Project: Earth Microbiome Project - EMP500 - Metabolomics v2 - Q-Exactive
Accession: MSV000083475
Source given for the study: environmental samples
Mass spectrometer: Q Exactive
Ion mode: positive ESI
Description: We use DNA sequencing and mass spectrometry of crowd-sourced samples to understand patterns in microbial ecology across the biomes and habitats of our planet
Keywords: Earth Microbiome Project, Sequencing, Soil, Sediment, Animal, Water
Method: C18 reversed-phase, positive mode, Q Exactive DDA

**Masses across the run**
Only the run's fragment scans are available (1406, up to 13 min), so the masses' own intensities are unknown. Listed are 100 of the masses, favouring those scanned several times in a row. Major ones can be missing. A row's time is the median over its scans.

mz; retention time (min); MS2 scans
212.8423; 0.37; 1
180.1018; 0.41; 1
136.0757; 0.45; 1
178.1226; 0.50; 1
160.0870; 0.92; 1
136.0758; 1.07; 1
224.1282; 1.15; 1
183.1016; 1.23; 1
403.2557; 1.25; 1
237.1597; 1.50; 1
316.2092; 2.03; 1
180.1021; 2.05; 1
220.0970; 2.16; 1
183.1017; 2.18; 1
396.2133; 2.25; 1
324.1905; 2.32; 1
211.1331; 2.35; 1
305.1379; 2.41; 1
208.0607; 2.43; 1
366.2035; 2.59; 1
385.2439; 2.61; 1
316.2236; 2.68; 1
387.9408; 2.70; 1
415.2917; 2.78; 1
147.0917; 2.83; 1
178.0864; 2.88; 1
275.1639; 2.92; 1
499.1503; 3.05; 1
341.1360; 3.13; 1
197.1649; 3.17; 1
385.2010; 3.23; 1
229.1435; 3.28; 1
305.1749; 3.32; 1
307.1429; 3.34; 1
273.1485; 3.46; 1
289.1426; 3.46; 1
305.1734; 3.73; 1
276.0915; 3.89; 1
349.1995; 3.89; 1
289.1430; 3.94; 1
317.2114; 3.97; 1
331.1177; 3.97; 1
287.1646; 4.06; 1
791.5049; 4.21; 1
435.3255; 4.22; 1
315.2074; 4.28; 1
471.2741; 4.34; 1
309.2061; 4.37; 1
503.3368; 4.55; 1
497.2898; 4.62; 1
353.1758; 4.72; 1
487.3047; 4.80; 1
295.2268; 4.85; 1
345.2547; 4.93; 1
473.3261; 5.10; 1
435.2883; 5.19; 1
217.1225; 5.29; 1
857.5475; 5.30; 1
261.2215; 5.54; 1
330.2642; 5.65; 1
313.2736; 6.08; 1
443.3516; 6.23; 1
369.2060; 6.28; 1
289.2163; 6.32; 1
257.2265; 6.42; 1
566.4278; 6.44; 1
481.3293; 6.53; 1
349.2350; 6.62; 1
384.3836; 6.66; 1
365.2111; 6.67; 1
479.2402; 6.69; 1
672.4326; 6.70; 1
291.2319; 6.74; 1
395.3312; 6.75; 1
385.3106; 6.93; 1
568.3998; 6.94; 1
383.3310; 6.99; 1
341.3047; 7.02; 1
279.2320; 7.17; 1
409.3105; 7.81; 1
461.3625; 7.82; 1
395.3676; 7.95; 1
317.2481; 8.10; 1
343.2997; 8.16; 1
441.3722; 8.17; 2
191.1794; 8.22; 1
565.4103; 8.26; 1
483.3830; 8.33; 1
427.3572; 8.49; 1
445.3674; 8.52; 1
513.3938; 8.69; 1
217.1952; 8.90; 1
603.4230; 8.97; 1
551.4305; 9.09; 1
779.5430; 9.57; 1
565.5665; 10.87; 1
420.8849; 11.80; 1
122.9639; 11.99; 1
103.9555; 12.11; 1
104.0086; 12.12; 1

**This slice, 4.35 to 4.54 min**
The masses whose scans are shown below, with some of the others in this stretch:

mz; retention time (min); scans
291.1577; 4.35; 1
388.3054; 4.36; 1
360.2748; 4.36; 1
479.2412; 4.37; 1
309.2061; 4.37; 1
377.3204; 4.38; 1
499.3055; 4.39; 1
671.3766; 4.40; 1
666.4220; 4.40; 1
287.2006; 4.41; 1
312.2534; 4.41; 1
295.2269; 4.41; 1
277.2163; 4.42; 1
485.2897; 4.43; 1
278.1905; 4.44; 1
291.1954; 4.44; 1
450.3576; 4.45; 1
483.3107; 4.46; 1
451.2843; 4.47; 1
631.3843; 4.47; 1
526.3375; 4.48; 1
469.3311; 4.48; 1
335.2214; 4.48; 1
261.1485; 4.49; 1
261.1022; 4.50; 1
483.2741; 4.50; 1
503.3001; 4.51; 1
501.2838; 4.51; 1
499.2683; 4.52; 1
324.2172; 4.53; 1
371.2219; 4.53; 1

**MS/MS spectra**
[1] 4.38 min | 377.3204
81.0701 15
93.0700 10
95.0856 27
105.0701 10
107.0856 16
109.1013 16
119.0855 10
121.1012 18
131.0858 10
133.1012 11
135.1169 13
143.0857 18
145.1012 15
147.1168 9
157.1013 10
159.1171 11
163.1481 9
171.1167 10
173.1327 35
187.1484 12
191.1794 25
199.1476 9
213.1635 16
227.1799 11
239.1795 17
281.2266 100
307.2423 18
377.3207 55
The ion is C28H41+. This ion alone may not settle the call. Confidence 0.92.
Assigned peaks: 81.0701: C6H9+; 93.0700: C7H9+; 95.0856: C7H11+; 105.0701: C8H9+; 107.0856: C8H11+; 109.1013: C8H13+; 119.0855: C9H11+; 131.0858: C10H11+; 143.0857: C11H11+; 157.1013: C12H13+; 163.1481: C12H19+; 171.1167: C13H15+; 187.1484: C14H19+; 191.1794: C14H23+; 199.1476: C15H19+; 213.1635: C16H21+; 227.1799: C17H23+; 239.1795: C18H23+; 281.2266: C21H29+ loss of C7H12; 307.2423: C23H31+ loss of C5H10; 377.3207: precursor

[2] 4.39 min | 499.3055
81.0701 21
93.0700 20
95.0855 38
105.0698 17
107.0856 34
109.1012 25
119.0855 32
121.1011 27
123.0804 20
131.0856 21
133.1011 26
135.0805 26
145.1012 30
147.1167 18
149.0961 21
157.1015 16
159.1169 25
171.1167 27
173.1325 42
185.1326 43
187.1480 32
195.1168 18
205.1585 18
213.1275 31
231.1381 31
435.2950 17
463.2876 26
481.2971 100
The ion is C30H43O6+. Confidence 1.00.
Assigned peaks: 81.0701: C6H9+; 93.0700: C7H9+; 95.0855: C7H11+; 105.0698: C8H9+; 107.0856: C8H11+; 109.1012: C8H13+; 119.0855: C9H11+; 123.0804: C8H11O+; 131.0856: C10H11+; 135.0805: C9H11O+; 149.0961: C10H13O+; 157.1015: C12H13+; 171.1167: C13H15+; 185.1326: C14H17+; 187.1480: C14H19+; 195.1168: C15H15+; 205.1585: C14H21O+; 213.1275: C15H17O+; 231.1381: C15H19O2+

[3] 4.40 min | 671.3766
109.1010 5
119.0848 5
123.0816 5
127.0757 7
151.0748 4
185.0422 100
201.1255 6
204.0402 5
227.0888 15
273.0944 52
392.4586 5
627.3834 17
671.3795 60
Tentative composition C36H56NaO10+. Confidence 0.74.
Assigned peaks: 109.1010: C8H13+; 119.0848: C9H11+; 127.0757: C7H11O2+; 151.0748: C9H11O2+; 185.0422: C6H10NaO5+; 201.1255: C12H18NaO+; 227.0888: C9H16NaO5+; 273.0944: C10H18NaO7+; 671.3795: precursor

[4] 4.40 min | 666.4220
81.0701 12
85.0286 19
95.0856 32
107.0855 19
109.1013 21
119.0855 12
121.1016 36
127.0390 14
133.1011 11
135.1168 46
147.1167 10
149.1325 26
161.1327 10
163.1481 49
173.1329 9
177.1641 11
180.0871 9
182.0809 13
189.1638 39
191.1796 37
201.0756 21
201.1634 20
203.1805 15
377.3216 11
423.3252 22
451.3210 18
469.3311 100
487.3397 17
C36H60NO10+; most likely C36H56O10 as [M+NH4]+. No structure assigned. Confidence 0.98.
Assigned peaks: 81.0701: C6H9+; 85.0286: C4H5O2+; 95.0856: C7H11+; 107.0855: C8H11+; 109.1013: C8H13+; 119.0855: C9H11+; 127.0390: C6H7O3+; 149.1325: C11H17+; 163.1481: C12H19+; 177.1641: C13H21+; 180.0871: C6H14NO5+; 182.0809: C9H12NO3+; 189.1638: C14H21+; 191.1796: C14H23+; 201.0756: C9H13O5+; 201.1634: C15H21+; 203.1805: C15H23+; 377.3216: C28H41+; 423.3252: C29H43O2+; 469.3311: C30H45O4+

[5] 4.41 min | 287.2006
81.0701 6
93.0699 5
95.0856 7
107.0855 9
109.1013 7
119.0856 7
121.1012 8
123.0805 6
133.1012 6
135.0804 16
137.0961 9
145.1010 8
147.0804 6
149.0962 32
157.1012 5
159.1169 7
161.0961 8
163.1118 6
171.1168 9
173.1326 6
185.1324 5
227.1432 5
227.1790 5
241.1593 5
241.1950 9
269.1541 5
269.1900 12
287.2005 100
The ion is C19H27O2+. Confidence 1.00.
Assigned peaks: 81.0701: C6H9+; 93.0699: C7H9+; 95.0856: C7H11+; 107.0855: C8H11+; 109.1013: C8H13+; 119.0856: C9H11+; 123.0805: C8H11O+; 135.0804: C9H11O+; 137.0961: C9H13O+; 147.0804: C10H11O+; 149.0962: C10H13O+; 157.1012: C12H13+; 161.0961: C11H13O+; 163.1118: C11H15O+; 171.1168: C13H15+; 185.1324: C14H17+; 227.1432: C16H19O+ loss of C3H8O; 227.1790: C17H23+ loss of C2H4O2; 241.1593: C17H21O+ loss of C2H6O; 241.1950: C18H25+ loss of CH2O2; 269.1900: C19H25O+ loss of H2O; 287.2005: precursor

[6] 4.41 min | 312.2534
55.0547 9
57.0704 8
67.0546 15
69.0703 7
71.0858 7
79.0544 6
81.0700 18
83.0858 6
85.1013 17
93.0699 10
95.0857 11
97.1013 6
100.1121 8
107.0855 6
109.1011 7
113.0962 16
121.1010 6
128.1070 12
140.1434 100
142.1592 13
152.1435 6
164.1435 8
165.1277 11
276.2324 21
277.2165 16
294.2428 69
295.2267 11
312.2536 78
The ion is C18H34NO3+. Confidence 0.99.
Assigned peaks: 55.0547: C4H7+; 57.0704: C4H9+; 67.0546: C5H7+; 69.0703: C5H9+; 71.0858: C5H11+; 79.0544: C6H7+; 81.0700: C6H9+; 83.0858: C6H11+; 85.1013: C6H13+; 93.0699: C7H9+; 95.0857: C7H11+; 97.1013: C7H13+; 100.1121: C6H14N+; 107.0855: C8H11+; 109.1011: C8H13+; 113.0962: C7H13O+; 128.1070: C7H14NO+; 140.1434: C9H18N+; 142.1592: C9H20N+; 152.1435: C10H18N+; 164.1435: C11H18N+; 165.1277: C11H17O+; 276.2324: C18H30NO+ loss of 2 H2O; 277.2165: C18H29O2+ loss of H2O + NH3; 294.2428: C18H32NO2+ loss of H2O; 295.2267: C18H31O3+ loss of NH3; 312.2536: precursor

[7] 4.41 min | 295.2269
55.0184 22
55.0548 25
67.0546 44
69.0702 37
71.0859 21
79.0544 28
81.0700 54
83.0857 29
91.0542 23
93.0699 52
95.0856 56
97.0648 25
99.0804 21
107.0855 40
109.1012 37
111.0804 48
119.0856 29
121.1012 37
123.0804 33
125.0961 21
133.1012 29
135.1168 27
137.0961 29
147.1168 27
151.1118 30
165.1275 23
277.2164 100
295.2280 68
The ion is C18H31O3+. Confidence 1.00.
Assigned peaks: 55.0184: C3H3O+; 55.0548: C4H7+; 67.0546: C5H7+; 69.0702: C5H9+; 71.0859: C5H11+; 79.0544: C6H7+; 81.0700: C6H9+; 83.0857: C6H11+; 91.0542: C7H7+; 93.0699: C7H9+; 95.0856: C7H11+; 97.0648: C6H9O+; 99.0804: C6H11O+; 107.0855: C8H11+; 109.1012: C8H13+; 111.0804: C7H11O+; 119.0856: C9H11+; 123.0804: C8H11O+; 125.0961: C8H13O+; 137.0961: C9H13O+; 151.1118: C10H15O+; 165.1275: C11H17O+; 277.2164: C18H29O2+ loss of H2O; 295.2280: precursor

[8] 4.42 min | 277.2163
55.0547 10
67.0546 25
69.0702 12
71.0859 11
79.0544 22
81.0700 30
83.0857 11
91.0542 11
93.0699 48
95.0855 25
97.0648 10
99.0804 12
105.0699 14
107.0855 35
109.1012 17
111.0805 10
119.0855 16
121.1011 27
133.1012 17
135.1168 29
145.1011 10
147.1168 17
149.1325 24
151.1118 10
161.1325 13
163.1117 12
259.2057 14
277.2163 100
The ion is C18H29O2+. Confidence 1.00.
Assigned peaks: 55.0547: C4H7+; 67.0546: C5H7+; 69.0702: C5H9+; 71.0859: C5H11+; 79.0544: C6H7+; 81.0700: C6H9+; 83.0857: C6H11+; 91.0542: C7H7+; 93.0699: C7H9+; 95.0855: C7H11+; 97.0648: C6H9O+; 99.0804: C6H11O+; 105.0699: C8H9+; 107.0855: C8H11+; 109.1012: C8H13+; 111.0805: C7H11O+; 119.0855: C9H11+; 149.1325: C11H17+; 151.1118: C10H15O+; 163.1117: C11H15O+; 259.2057: C18H27O+ loss of H2O; 277.2163: precursor

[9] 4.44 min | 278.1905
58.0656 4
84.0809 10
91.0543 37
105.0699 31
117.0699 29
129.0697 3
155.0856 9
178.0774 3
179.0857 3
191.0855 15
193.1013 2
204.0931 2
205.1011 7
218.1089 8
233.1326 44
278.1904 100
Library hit: Amitriptyline; C20H23N; [M+H]+; c1ccc2c(c1)C(=CCCN(C)C)c1ccccc1CC2.
Assigned peaks: 58.0656: C3H8N+ dimethyliminium; 84.0809: C5H10N+; 91.0543: C7H7+ benzyl/tropylium; 105.0699: C8H9+; 117.0699: C9H9+; 129.0697: C10H9+; 155.0856: C12H11+; 179.0857: C14H11+ loss of C6H13N; 191.0855: C15H11+ loss of C5H13N; 193.1013: C15H13+ loss of C5H11N; 205.1011: C16H13+ (piece *C=C1c2ccccc2CCc2ccccc21); 218.1089: C17H14+•; 233.1326: C18H17+ loss of C2H7N; 278.1904: precursor

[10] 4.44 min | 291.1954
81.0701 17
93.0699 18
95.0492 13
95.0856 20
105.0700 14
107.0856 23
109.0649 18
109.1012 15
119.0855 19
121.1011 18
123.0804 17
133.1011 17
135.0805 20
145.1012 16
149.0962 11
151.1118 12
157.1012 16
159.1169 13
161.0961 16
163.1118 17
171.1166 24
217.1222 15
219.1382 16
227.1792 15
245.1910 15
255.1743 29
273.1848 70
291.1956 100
Level 3: related to the [M+H]+ ion of Isopetasol, CC(C)=C1CC2(C)C(=CC1=O)CCC(O)C2C, with +C3H4O (+56.0262 Da). So [M+H]+ of C18H26O3. The link is tentative.
Assigned peaks: 81.0701: C6H9+; 93.0699: C7H9+; 95.0492: C6H7O+; 95.0856: C7H11+; 105.0700: C8H9+; 107.0856: C8H11+; 109.0649: C7H9O+; 109.1012: C8H13+; 119.0855: C9H11+; 123.0804: C8H11O+; 135.0805: C9H11O+; 149.0962: C10H13O+; 151.1118: C10H15O+; 157.1012: C12H13+; 161.0961: C11H13O+; 163.1118: C11H15O+; 171.1166: C13H15+; 217.1222: C14H17O2+ loss of C4H10O; 219.1382: C14H19O2+ loss of C4H8O; 245.1910: C17H25O+ loss of CH2O2; 255.1743: C18H23O+ loss of 2 H2O; 273.1848: C18H25O2+ loss of H2O; 291.1956: precursor

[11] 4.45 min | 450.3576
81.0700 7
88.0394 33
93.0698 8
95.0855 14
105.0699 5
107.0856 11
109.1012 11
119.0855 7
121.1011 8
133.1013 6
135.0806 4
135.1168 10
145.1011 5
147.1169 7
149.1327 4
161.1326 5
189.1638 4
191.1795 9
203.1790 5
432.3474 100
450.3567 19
The ion is C27H48NO4+. Confidence 1.00. Likely class: Steroids and steroid derivatives.
Assigned peaks: 81.0700: C6H9+; 93.0698: C7H9+; 95.0855: C7H11+; 105.0699: C8H9+; 107.0856: C8H11+; 109.1012: C8H13+; 119.0855: C9H11+; 135.0806: C9H11O+; 149.1327: C11H17+; 189.1638: C14H21+; 191.1795: C14H23+; 203.1790: C15H23+; 432.3474: C27H46NO3+ loss of H2O; 450.3567: precursor

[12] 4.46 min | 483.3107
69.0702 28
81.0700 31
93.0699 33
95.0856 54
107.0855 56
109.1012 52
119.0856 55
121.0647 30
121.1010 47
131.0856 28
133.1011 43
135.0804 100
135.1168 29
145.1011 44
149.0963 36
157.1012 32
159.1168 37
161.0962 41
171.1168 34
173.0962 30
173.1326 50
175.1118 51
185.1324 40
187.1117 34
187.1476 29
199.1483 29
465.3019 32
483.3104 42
Level 3: related to the [M+H]+ ion of 11-Anhydro-16-oxoalisol A, CC(CC(O)C(O)C(C)(C)O)C1=C2C=CC3C4(C)CCC(=O)C(C)(C)C4CCC3(C)C2(C)CC1=O, with -H4 (-4.0313 Da). Likely C30H42O5, observed as [M+H]+. Likely change: four fewer hydrogens (two more double bonds or rings). The link is tentative.
Assigned peaks: 81.0700: C6H9+; 93.0699: C7H9+; 95.0856: C7H11+; 107.0855: C8H11+; 109.1012: C8H13+; 119.0856: C9H11+; 131.0856: C10H11+; 135.0804: C9H11O+; 149.0963: C10H13O+; 157.1012: C12H13+; 161.0962: C11H13O+; 171.1168: C13H15+; 173.0962: C12H13O+; 175.1118: C12H15O+; 185.1324: C14H17+; 187.1117: C13H15O+; 187.1476: C14H19+; 199.1483: C15H19+; 483.3104: precursor

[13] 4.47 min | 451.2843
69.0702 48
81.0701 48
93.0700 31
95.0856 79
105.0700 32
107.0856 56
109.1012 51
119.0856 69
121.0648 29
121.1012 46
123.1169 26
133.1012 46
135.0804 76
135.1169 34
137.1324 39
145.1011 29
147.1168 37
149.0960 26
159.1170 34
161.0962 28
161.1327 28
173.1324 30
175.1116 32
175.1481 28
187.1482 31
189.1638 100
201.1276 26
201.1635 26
Tentative composition C29H39O4+. Confidence 0.82.
Assigned peaks: 69.0702: C5H9+; 81.0701: C6H9+; 93.0700: C7H9+; 95.0856: C7H11+; 105.0700: C8H9+; 107.0856: C8H11+; 109.1012: C8H13+; 119.0856: C9H11+; 121.0648: C8H9O+; 135.0804: C9H11O+; 137.1324: C10H17+; 149.0960: C10H13O+; 161.0962: C11H13O+; 175.1116: C12H15O+; 175.1481: C13H19+; 187.1482: C14H19+; 189.1638: C14H21+; 201.1276: C14H17O+; 201.1635: C15H21+

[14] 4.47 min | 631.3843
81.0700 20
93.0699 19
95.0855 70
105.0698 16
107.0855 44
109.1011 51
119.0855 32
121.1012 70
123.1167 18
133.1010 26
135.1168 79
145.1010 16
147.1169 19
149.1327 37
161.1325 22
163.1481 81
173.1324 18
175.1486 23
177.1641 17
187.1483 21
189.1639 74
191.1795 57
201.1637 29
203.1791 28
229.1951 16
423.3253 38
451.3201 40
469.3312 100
Comes out with scan 4, and together they fit one molecule, C36H56O10, as [M+NH4]+ there and [M+H-H2O]+ here. The ion is then C36H55O9+.
Assigned peaks: 81.0700: C6H9+; 93.0699: C7H9+; 95.0855: C7H11+; 105.0698: C8H9+; 107.0855: C8H11+; 109.1011: C8H13+; 119.0855: C9H11+; 149.1327: C11H17+; 163.1481: C12H19+; 175.1486: C13H19+; 177.1641: C13H21+; 187.1483: C14H19+; 189.1639: C14H21+; 191.1795: C14H23+; 201.1637: C15H21+; 203.1791: C15H23+; 229.1951: C17H25+; 423.3253: C29H43O2+; 451.3201: C30H43O3+; 469.3312: C30H45O4+

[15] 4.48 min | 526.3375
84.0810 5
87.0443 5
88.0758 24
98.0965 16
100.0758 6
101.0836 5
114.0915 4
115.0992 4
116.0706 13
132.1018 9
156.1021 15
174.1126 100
The ion is C28H48NO8+. Confidence 0.97.
Assigned peaks: 84.0810: C5H10N+; 87.0443: C4H7O2+; 88.0758: C4H10NO+; 98.0965: C6H12N+; 100.0758: C5H10NO+; 114.0915: C6H12NO+; 116.0706: C5H10NO2+; 132.1018: C6H14NO2+; 156.1021: C8H14NO2+; 174.1126: C8H16NO3+

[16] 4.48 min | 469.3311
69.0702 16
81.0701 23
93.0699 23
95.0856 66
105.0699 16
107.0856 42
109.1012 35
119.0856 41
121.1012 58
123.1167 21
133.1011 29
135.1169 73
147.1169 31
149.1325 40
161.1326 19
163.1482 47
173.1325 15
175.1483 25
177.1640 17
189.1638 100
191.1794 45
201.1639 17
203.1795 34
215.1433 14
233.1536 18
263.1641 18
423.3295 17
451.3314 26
The ion is C30H45O4+. Confidence 1.00.
Assigned peaks: 69.0702: C5H9+; 81.0701: C6H9+; 93.0699: C7H9+; 95.0856: C7H11+; 105.0699: C8H9+; 107.0856: C8H11+; 109.1012: C8H13+; 119.0856: C9H11+; 149.1325: C11H17+; 163.1482: C12H19+; 175.1483: C13H19+; 177.1640: C13H21+; 189.1638: C14H21+; 191.1794: C14H23+; 201.1639: C15H21+; 203.1795: C15H23+; 215.1433: C15H19O+; 233.1536: C15H21O2+; 263.1641: C16H23O3+

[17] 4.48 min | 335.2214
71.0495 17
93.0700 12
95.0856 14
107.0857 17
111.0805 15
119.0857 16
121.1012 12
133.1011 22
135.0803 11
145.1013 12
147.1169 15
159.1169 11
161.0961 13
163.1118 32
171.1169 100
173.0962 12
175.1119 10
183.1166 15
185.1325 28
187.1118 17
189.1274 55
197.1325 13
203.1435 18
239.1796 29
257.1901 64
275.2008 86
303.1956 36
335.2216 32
C20H31O4+; most likely C20H30O4 as [M+H]+. No structure assigned. Confidence 0.70.
Assigned peaks: 71.0495: C4H7O+; 93.0700: C7H9+; 95.0856: C7H11+; 107.0857: C8H11+; 111.0805: C7H11O+; 119.0857: C9H11+; 135.0803: C9H11O+; 161.0961: C11H13O+; 163.1118: C11H15O+; 171.1169: C13H15+; 173.0962: C12H13O+; 175.1119: C12H15O+; 183.1166: C14H15+; 185.1325: C14H17+; 187.1118: C13H15O+; 189.1274: C13H17O+; 203.1435: C14H19O+; 239.1796: C18H23+; 257.1901: C18H25O+ loss of C2H6O3; 275.2008: C18H27O2+ loss of C2H4O2; 303.1956: C19H27O3+ loss of CH4O; 335.2216: precursor

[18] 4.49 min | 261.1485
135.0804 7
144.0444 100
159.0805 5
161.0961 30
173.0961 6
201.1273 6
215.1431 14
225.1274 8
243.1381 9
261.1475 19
The ion is C16H21O3+. Much of the strong signal is not assigned to this ion.

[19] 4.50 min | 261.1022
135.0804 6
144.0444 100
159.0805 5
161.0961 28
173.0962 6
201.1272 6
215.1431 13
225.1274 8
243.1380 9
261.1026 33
C17H13N2O+; most likely C17H12N2O as [M+H]+. No structure assigned. Confidence 0.94.
Chance of each structure for C17H12N2O [M+H]+: bis(1H-indol-3-yl)methanone, O=C(c1c[nH]c2ccccc12)c1c[nH]c2ccccc12 0.06; bis(1H-indol-2-yl)methanone, O=C(c1cc2ccccc2[nH]1)c1cc2ccccc2[nH]1 0.04; other 0.90
Assigned peaks: 144.0444: C9H6NO+; 261.1026: precursor

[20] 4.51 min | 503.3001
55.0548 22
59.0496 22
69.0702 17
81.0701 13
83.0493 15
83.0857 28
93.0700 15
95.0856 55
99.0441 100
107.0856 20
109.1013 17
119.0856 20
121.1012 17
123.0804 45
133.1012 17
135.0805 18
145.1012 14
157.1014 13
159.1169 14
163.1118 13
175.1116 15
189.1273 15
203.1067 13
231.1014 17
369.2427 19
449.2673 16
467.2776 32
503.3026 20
The ion is C29H43O7+. Confidence 0.98.
Assigned peaks: 55.0548: C4H7+; 59.0496: C3H7O+; 69.0702: C5H9+; 81.0701: C6H9+; 83.0493: C5H7O+; 83.0857: C6H11+; 93.0700: C7H9+; 95.0856: C7H11+; 99.0441: C5H7O2+; 107.0856: C8H11+; 109.1013: C8H13+; 119.0856: C9H11+; 123.0804: C8H11O+; 135.0805: C9H11O+; 157.1014: C12H13+; 163.1118: C11H15O+; 175.1116: C12H15O+; 189.1273: C13H17O+; 203.1067: C13H15O2+; 231.1014: C14H15O3+; 369.2427: C24H33O3+; 449.2673: C29H37O4+ loss of 3 H2O; 503.3026: precursor

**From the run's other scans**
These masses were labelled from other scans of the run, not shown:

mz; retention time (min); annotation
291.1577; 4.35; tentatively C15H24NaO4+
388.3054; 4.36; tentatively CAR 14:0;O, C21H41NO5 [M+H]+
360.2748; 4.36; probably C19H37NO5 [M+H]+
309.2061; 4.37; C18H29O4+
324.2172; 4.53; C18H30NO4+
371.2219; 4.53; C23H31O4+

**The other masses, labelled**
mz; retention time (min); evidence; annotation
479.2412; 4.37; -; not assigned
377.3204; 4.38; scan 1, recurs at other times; probably C28H41+ (perhaps background, or a peak's tail)
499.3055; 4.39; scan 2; C30H43O6+
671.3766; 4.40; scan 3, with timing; probably [M+Na]+ of the molecule that gives 666.4220 (C36H56O10)
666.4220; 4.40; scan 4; probably C36H56O10 [M+NH4]+
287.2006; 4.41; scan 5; C19H27O2+
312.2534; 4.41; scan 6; C18H34NO3+
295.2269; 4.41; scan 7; C18H31O3+
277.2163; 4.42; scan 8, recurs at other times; C18H29O2+ (perhaps background, or a peak's tail)
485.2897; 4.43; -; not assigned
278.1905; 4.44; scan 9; putatively Amitriptyline, C20H23N [M+H]+
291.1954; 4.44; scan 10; probably C18H26O3 [M+H]+
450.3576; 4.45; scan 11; C27H48NO4+
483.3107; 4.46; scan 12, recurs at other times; probably C30H42O5 [M+H]+ (perhaps background, or a peak's tail)
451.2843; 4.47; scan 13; tentatively C29H39O4+
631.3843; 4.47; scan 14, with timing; probably [M+H-H2O]+ of the molecule that gives 666.4220 (C36H56O10)
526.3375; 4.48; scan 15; C28H48NO8+
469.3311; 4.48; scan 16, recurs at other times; C30H45O4+ (perhaps background, or a peak's tail)
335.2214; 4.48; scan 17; probably C20H30O4 [M+H]+
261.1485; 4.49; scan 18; probably C16H21O3+ (the spectrum may be mixed)
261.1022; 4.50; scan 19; probably C17H12N2O [M+H]+
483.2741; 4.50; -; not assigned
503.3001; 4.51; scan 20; C29H43O7+
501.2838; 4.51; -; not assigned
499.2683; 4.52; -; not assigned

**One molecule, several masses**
- At 4.40 min, 3 masses probably come from one molecule, C36H56O10: 666.4220 [M+NH4]+, 671.3766 [M+Na]+ and 631.3843 [M+H-H2O]+.